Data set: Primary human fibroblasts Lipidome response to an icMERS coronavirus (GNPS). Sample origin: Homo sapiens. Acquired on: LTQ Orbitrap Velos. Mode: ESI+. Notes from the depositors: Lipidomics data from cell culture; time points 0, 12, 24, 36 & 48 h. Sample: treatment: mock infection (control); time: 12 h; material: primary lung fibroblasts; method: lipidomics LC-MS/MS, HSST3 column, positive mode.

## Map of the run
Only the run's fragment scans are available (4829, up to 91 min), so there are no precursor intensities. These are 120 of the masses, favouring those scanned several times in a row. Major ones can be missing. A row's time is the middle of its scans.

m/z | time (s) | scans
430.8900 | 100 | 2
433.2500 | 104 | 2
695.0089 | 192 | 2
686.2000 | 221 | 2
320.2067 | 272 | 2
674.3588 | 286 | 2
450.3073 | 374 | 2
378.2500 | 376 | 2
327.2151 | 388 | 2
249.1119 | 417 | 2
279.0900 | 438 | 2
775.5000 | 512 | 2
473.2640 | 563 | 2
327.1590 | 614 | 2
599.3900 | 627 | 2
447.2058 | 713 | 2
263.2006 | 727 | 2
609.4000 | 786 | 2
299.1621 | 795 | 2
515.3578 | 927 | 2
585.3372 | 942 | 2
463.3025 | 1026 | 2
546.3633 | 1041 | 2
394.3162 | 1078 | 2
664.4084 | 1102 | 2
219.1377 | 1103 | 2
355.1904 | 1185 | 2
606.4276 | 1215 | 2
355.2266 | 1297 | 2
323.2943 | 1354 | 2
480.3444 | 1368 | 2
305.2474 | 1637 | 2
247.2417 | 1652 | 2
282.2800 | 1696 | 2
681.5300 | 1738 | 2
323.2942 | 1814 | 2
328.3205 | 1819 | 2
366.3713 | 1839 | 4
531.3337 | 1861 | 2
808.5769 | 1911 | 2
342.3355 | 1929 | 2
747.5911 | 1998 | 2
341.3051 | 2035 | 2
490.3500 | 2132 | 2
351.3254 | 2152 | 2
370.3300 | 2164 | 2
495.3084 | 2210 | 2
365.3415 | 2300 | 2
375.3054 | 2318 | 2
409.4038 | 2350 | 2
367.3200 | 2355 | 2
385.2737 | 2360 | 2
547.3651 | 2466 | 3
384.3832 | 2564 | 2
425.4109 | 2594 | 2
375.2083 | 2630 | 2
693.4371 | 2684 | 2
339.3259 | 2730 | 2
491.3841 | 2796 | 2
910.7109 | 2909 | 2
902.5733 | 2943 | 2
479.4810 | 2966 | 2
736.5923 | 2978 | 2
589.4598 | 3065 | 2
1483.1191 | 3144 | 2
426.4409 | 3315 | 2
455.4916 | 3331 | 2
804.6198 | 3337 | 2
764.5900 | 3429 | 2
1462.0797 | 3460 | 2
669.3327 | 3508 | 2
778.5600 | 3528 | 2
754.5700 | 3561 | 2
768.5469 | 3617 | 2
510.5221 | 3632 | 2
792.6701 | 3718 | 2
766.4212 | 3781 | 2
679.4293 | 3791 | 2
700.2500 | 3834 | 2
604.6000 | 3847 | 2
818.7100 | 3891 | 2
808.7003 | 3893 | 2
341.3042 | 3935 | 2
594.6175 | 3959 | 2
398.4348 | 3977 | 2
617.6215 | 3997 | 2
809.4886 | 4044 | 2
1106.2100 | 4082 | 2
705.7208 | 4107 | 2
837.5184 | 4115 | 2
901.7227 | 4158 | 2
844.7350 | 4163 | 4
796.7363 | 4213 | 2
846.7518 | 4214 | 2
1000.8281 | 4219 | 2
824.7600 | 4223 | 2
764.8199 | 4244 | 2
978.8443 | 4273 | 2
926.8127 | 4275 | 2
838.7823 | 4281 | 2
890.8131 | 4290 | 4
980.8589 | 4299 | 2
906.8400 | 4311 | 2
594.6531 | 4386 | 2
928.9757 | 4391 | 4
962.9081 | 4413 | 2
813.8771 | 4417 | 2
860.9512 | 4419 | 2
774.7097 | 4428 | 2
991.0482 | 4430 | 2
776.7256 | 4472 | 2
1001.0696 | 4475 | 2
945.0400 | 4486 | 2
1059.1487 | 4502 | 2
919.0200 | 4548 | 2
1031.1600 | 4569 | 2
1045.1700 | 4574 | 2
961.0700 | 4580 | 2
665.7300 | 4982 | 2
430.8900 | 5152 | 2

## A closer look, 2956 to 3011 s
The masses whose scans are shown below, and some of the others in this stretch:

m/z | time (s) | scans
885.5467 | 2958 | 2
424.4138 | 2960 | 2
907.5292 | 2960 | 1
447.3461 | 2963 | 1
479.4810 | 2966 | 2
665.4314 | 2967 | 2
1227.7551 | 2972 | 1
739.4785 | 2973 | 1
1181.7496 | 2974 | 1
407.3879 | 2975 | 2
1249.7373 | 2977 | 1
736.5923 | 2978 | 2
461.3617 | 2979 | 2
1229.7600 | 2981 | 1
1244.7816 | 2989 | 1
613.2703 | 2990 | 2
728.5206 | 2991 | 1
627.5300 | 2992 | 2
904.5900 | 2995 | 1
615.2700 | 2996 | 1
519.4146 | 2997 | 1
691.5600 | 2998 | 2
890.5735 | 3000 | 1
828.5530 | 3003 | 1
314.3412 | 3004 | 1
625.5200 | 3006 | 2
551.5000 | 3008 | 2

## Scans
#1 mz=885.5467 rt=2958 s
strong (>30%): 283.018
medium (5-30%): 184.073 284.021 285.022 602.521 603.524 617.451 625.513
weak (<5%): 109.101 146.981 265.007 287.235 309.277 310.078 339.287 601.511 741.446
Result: Best ion formula, uncertain: C47H82O13P+.

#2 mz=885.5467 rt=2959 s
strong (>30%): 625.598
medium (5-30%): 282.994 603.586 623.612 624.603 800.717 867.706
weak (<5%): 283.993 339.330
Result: Ion formula C47H82O13P+; adduct and structure open. This ion alone may not settle the call.

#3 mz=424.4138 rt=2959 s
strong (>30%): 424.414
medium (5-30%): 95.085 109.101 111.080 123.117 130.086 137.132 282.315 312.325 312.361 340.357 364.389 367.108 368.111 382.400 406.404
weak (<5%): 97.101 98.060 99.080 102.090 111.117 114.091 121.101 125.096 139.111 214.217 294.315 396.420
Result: Best ion formula, uncertain: C27H54NO2+. This ion alone may not settle the call. (p = 0.65).
Assigned peaks: 95.085 C7H11+; 97.101 C7H13+; 99.080 C6H11O+; 109.101 C8H13+; 111.080 C7H11O+; 111.117 C8H15+; 121.101 C9H13+; 123.117 C9H15+; 125.096 C8H13O+; 137.132 C10H17+; 139.111 C9H15O+; 214.217 C13H28NO+; 282.315 C19H40N+; 294.315 C20H40N+; 312.325 C20H42NO+; 312.361 C21H46N+; 340.357 C22H46NO+ (loss of C5H8O); 382.400 C25H52NO+ (loss of C2H2O); 396.420 C26H54NO+ (loss of CO); 406.404 C27H52NO+ (loss of H2O); 424.414 C27H54NO2+ precursor

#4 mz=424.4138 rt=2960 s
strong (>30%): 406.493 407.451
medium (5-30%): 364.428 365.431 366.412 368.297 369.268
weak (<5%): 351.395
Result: Best ion formula, uncertain: C27H54NO2+. A better scan would help confirm this. Much of the strong signal is not assigned to this ion.

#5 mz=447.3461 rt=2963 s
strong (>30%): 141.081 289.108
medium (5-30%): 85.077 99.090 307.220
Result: Best ion formula, uncertain: C28H47O4+. A better scan would help confirm this. Much of the strong signal is not assigned to this ion.

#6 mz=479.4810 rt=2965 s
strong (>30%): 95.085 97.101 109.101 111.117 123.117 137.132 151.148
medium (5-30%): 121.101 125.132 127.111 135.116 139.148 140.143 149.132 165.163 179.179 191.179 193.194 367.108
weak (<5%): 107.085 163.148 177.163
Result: By mass alone: 165.163 C12H21+, 151.148 C11H19+, 149.132 C11H17+, 140.143 C9H18N+, 139.148 C10H19+, 137.132 C10H17+, 135.116 C10H15+, 125.132 C9H17+, 123.117 C9H15+, 121.101 C9H13+, 111.117 C8H15+, 109.101 C8H13+, 97.101 C7H13+, 95.085 C7H11+.

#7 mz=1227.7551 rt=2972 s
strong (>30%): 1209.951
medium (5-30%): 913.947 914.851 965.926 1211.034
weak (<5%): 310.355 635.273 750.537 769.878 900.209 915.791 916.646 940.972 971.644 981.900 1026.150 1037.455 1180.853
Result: Best ion formula, uncertain: C60H111N2O23+. This ion alone may not settle the call. Much of the strong signal is not assigned to this ion.

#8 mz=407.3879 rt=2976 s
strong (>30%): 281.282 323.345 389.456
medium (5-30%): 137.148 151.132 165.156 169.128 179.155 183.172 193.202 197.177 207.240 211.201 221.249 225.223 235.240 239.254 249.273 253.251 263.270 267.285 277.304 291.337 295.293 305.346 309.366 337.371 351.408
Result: Ion formula C27H51O2+; adduct and structure open. A better scan would help confirm this. Much of the strong signal is not assigned to this ion.

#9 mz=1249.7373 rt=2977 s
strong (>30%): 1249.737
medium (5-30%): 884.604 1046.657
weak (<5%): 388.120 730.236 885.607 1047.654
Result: [M+Na]+ of C60H110N2O23; a weak lead is CCCCCCCCCCCCCC=CC(O)C(COC1OC(CO)C(OC2OC(CO)C(OC3OC(CO)C(O)C(O)C3NC(C)=O)C(OC3OC(CO)C(O)C(O)C3O)C2O)C(O)C1O)NC(=O)CCCCCCCCCCCCCCC or something close to it. (p = 0.52). Class: Sphingolipids.
Assigned peaks: 1046.657 C52H97NNaO18+; 1249.737 C60H110N2NaO23+ precursor

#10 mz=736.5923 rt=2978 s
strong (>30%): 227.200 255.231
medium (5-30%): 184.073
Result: Tentative formulas, best first: C40H82NO10+ 0.54. Under C40H82NO10+: fragment formulas: 255.231 C16H31O2+, 227.200 C14H27O2+.

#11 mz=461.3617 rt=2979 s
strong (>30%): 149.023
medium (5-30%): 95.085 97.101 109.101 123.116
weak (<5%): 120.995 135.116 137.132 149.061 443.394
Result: Likely formula C29H48O4 ([M+H]+, ion C29H49O4+). (p = 0.87). Class: Benzene and substituted derivatives.
Ranked candidates for C29H48O4 [M+H]+: 1-O-decyl 2-O-undecyl benzene-1,2-dicarboxylate, CCCCCCCCCCCOC(=O)c1ccccc1C(=O)OCCCCCCCCCC, p=19%; 2-henicosoxycarbonylbenzoic acid, CCCCCCCCCCCCCCCCCCCCCOC(=O)c1ccccc1C(=O)O, p=7%; 1-O-decyl 2-O-(9-methyldecyl) benzene-1,2-dicarboxylate, CCCCCCCCCCOC(=O)c1ccccc1C(=O)OCCCCCCCCC(C)C, p=3%; something else, p=71%
Assigned peaks: 95.085 C7H11+; 97.101 C7H13+; 109.101 C8H13+; 123.116 C9H15+; 149.023 C8H5O3+

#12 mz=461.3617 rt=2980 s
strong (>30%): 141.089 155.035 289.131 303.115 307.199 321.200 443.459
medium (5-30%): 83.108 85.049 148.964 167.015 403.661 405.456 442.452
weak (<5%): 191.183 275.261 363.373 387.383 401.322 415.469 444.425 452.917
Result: Ion formula C29H49O4+; adduct and structure open. A better scan would help confirm this. Much of the strong signal is not assigned to this ion.

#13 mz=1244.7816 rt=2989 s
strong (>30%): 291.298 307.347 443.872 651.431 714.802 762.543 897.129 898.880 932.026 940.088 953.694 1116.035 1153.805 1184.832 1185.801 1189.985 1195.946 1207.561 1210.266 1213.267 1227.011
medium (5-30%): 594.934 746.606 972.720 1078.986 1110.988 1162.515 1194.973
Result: Best ion formula, uncertain: C60H114N3O23+. This ion alone may not settle the call. Much of the strong signal is not assigned to this ion.

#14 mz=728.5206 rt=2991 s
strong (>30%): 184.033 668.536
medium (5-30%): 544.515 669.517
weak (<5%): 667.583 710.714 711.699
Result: Best ion formula, uncertain: C40H75NO8P+.

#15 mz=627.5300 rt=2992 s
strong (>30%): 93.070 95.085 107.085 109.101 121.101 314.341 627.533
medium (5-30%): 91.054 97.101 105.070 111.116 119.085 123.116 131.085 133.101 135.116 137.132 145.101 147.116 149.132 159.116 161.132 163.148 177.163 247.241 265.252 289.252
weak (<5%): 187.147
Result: Likely formula C41H72O5 ([M+H-H2O]+, ion C41H71O4+). A better scan would help confirm this. (p = 0.83).
Assigned peaks: 91.054 C7H7+; 93.070 C7H9+; 95.085 C7H11+; 97.101 C7H13+; 105.070 C8H9+; 107.085 C8H11+; 109.101 C8H13+; 111.116 C8H15+; 119.085 C9H11+; 121.101 C9H13+; 123.116 C9H15+; 131.085 C10H11+; 133.101 C10H13+; 135.116 C10H15+; 137.132 C10H17+; 145.101 C11H13+; 147.116 C11H15+; 149.132 C11H17+; 159.116 C12H15+; 161.132 C12H17+; 163.148 C12H19+; 177.163 C13H21+; 187.147 C14H19+; 247.241 C18H31+; 265.252 C18H33O+; 289.252 C20H33O+; 627.533 C41H71O4+ precursor

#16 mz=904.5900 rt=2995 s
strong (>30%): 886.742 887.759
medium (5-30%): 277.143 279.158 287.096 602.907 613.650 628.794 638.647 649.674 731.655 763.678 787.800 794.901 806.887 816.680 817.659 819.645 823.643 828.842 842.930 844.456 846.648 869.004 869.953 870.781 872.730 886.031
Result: Best ion formula, uncertain: C47H87NO13P+. A better scan would help confirm this. Much of the strong signal is not assigned to this ion.

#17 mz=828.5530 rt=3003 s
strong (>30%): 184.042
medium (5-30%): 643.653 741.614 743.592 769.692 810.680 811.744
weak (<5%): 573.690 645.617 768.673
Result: Best ion formula, uncertain: C48H79NO8P+. (p = 0.56)

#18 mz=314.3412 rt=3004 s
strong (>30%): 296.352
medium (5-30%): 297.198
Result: Best ion formula, uncertain: C20H44NO+. Much of the strong signal is not assigned to this ion.

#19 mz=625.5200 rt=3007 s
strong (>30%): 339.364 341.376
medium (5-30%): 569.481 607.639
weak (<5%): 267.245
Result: Best ion formula, uncertain: C41H69O4+. A better scan would help confirm this. (p = 0.73).
Assigned peaks: 339.364 C23H47O+; 341.376 C23H49O+

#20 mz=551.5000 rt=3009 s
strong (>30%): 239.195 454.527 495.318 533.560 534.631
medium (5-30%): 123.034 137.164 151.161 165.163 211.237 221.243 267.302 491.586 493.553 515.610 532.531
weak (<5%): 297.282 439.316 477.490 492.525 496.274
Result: Ion formula C35H67O4+; adduct and structure open. A better scan would help confirm this.

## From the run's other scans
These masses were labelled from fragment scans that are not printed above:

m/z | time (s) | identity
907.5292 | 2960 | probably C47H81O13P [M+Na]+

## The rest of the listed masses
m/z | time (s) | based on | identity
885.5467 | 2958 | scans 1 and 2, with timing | probably [M+H]+ of the molecule that gives 907.5292 (C47H81O13P)
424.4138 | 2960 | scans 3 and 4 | tentatively C27H54NO2+
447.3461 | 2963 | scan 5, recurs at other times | tentatively C28H47O4+ (the spectrum may be mixed) (perhaps background, or a peak's tail)
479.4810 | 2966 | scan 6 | unknown
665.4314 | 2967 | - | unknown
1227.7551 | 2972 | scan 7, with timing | probably [M+H]+ of the molecule that gives 1249.7373 (C60H110N2O23)
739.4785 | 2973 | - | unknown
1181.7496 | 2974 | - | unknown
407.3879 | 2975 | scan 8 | probably C27H51O2+ (the spectrum may be mixed)
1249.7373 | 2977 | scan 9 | tentatively CCCCCCCCCCCCCC=CC(O)C(COC1OC(CO)C(OC2OC(CO)C(OC3OC(CO)C(O)C(O)C3NC(C)=O)C(OC3OC(CO)C(O)C(O)C3O)C2O)C(O)C1O)NC(=O)CCCCCCCCCCCCCCC or an isomer, C60H110N2O23 [M+Na]+
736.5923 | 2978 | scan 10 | unknown
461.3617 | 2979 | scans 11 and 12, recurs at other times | probably C29H48O4 [M+H]+ (perhaps background, or a peak's tail)
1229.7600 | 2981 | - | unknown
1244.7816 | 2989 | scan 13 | tentatively C60H114N3O23+ (the spectrum may be mixed)
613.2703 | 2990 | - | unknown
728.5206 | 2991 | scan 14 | tentatively C40H75NO8P+
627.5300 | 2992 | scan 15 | probably C41H72O5 [M+H-H2O]+
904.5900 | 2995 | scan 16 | tentatively C47H87NO13P+ (the spectrum may be mixed)
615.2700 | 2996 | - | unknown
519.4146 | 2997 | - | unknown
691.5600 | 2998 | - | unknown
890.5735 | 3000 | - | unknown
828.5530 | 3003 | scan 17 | tentatively C48H79NO8P+
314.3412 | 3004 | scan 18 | tentatively C20H44NO+ (the spectrum may be mixed)
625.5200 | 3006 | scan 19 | tentatively C41H69O4+
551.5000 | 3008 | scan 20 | probably C35H67O4+

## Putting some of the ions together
- At 2960 s, 2 masses probably come from one molecule, C47H81O13P: 907.5292 [M+Na]+ and 885.5467 [M+H]+.
- At 2977 s, 2 masses probably come from one molecule, tentatively CCCCCCCCCCCCCC=CC(O)C(COC1OC(CO)C(OC2OC(CO)C(OC3OC(CO)C(O)C(O)C3NC(C)=O)C(OC3OC(CO)C(O)C(O)C3O)C2O)C(O)C1O)NC(=O)CCCCCCCCCCCCCCC or an isomer (C60H110N2O23): 1249.7373 [M+Na]+ and 1227.7551 [M+H]+.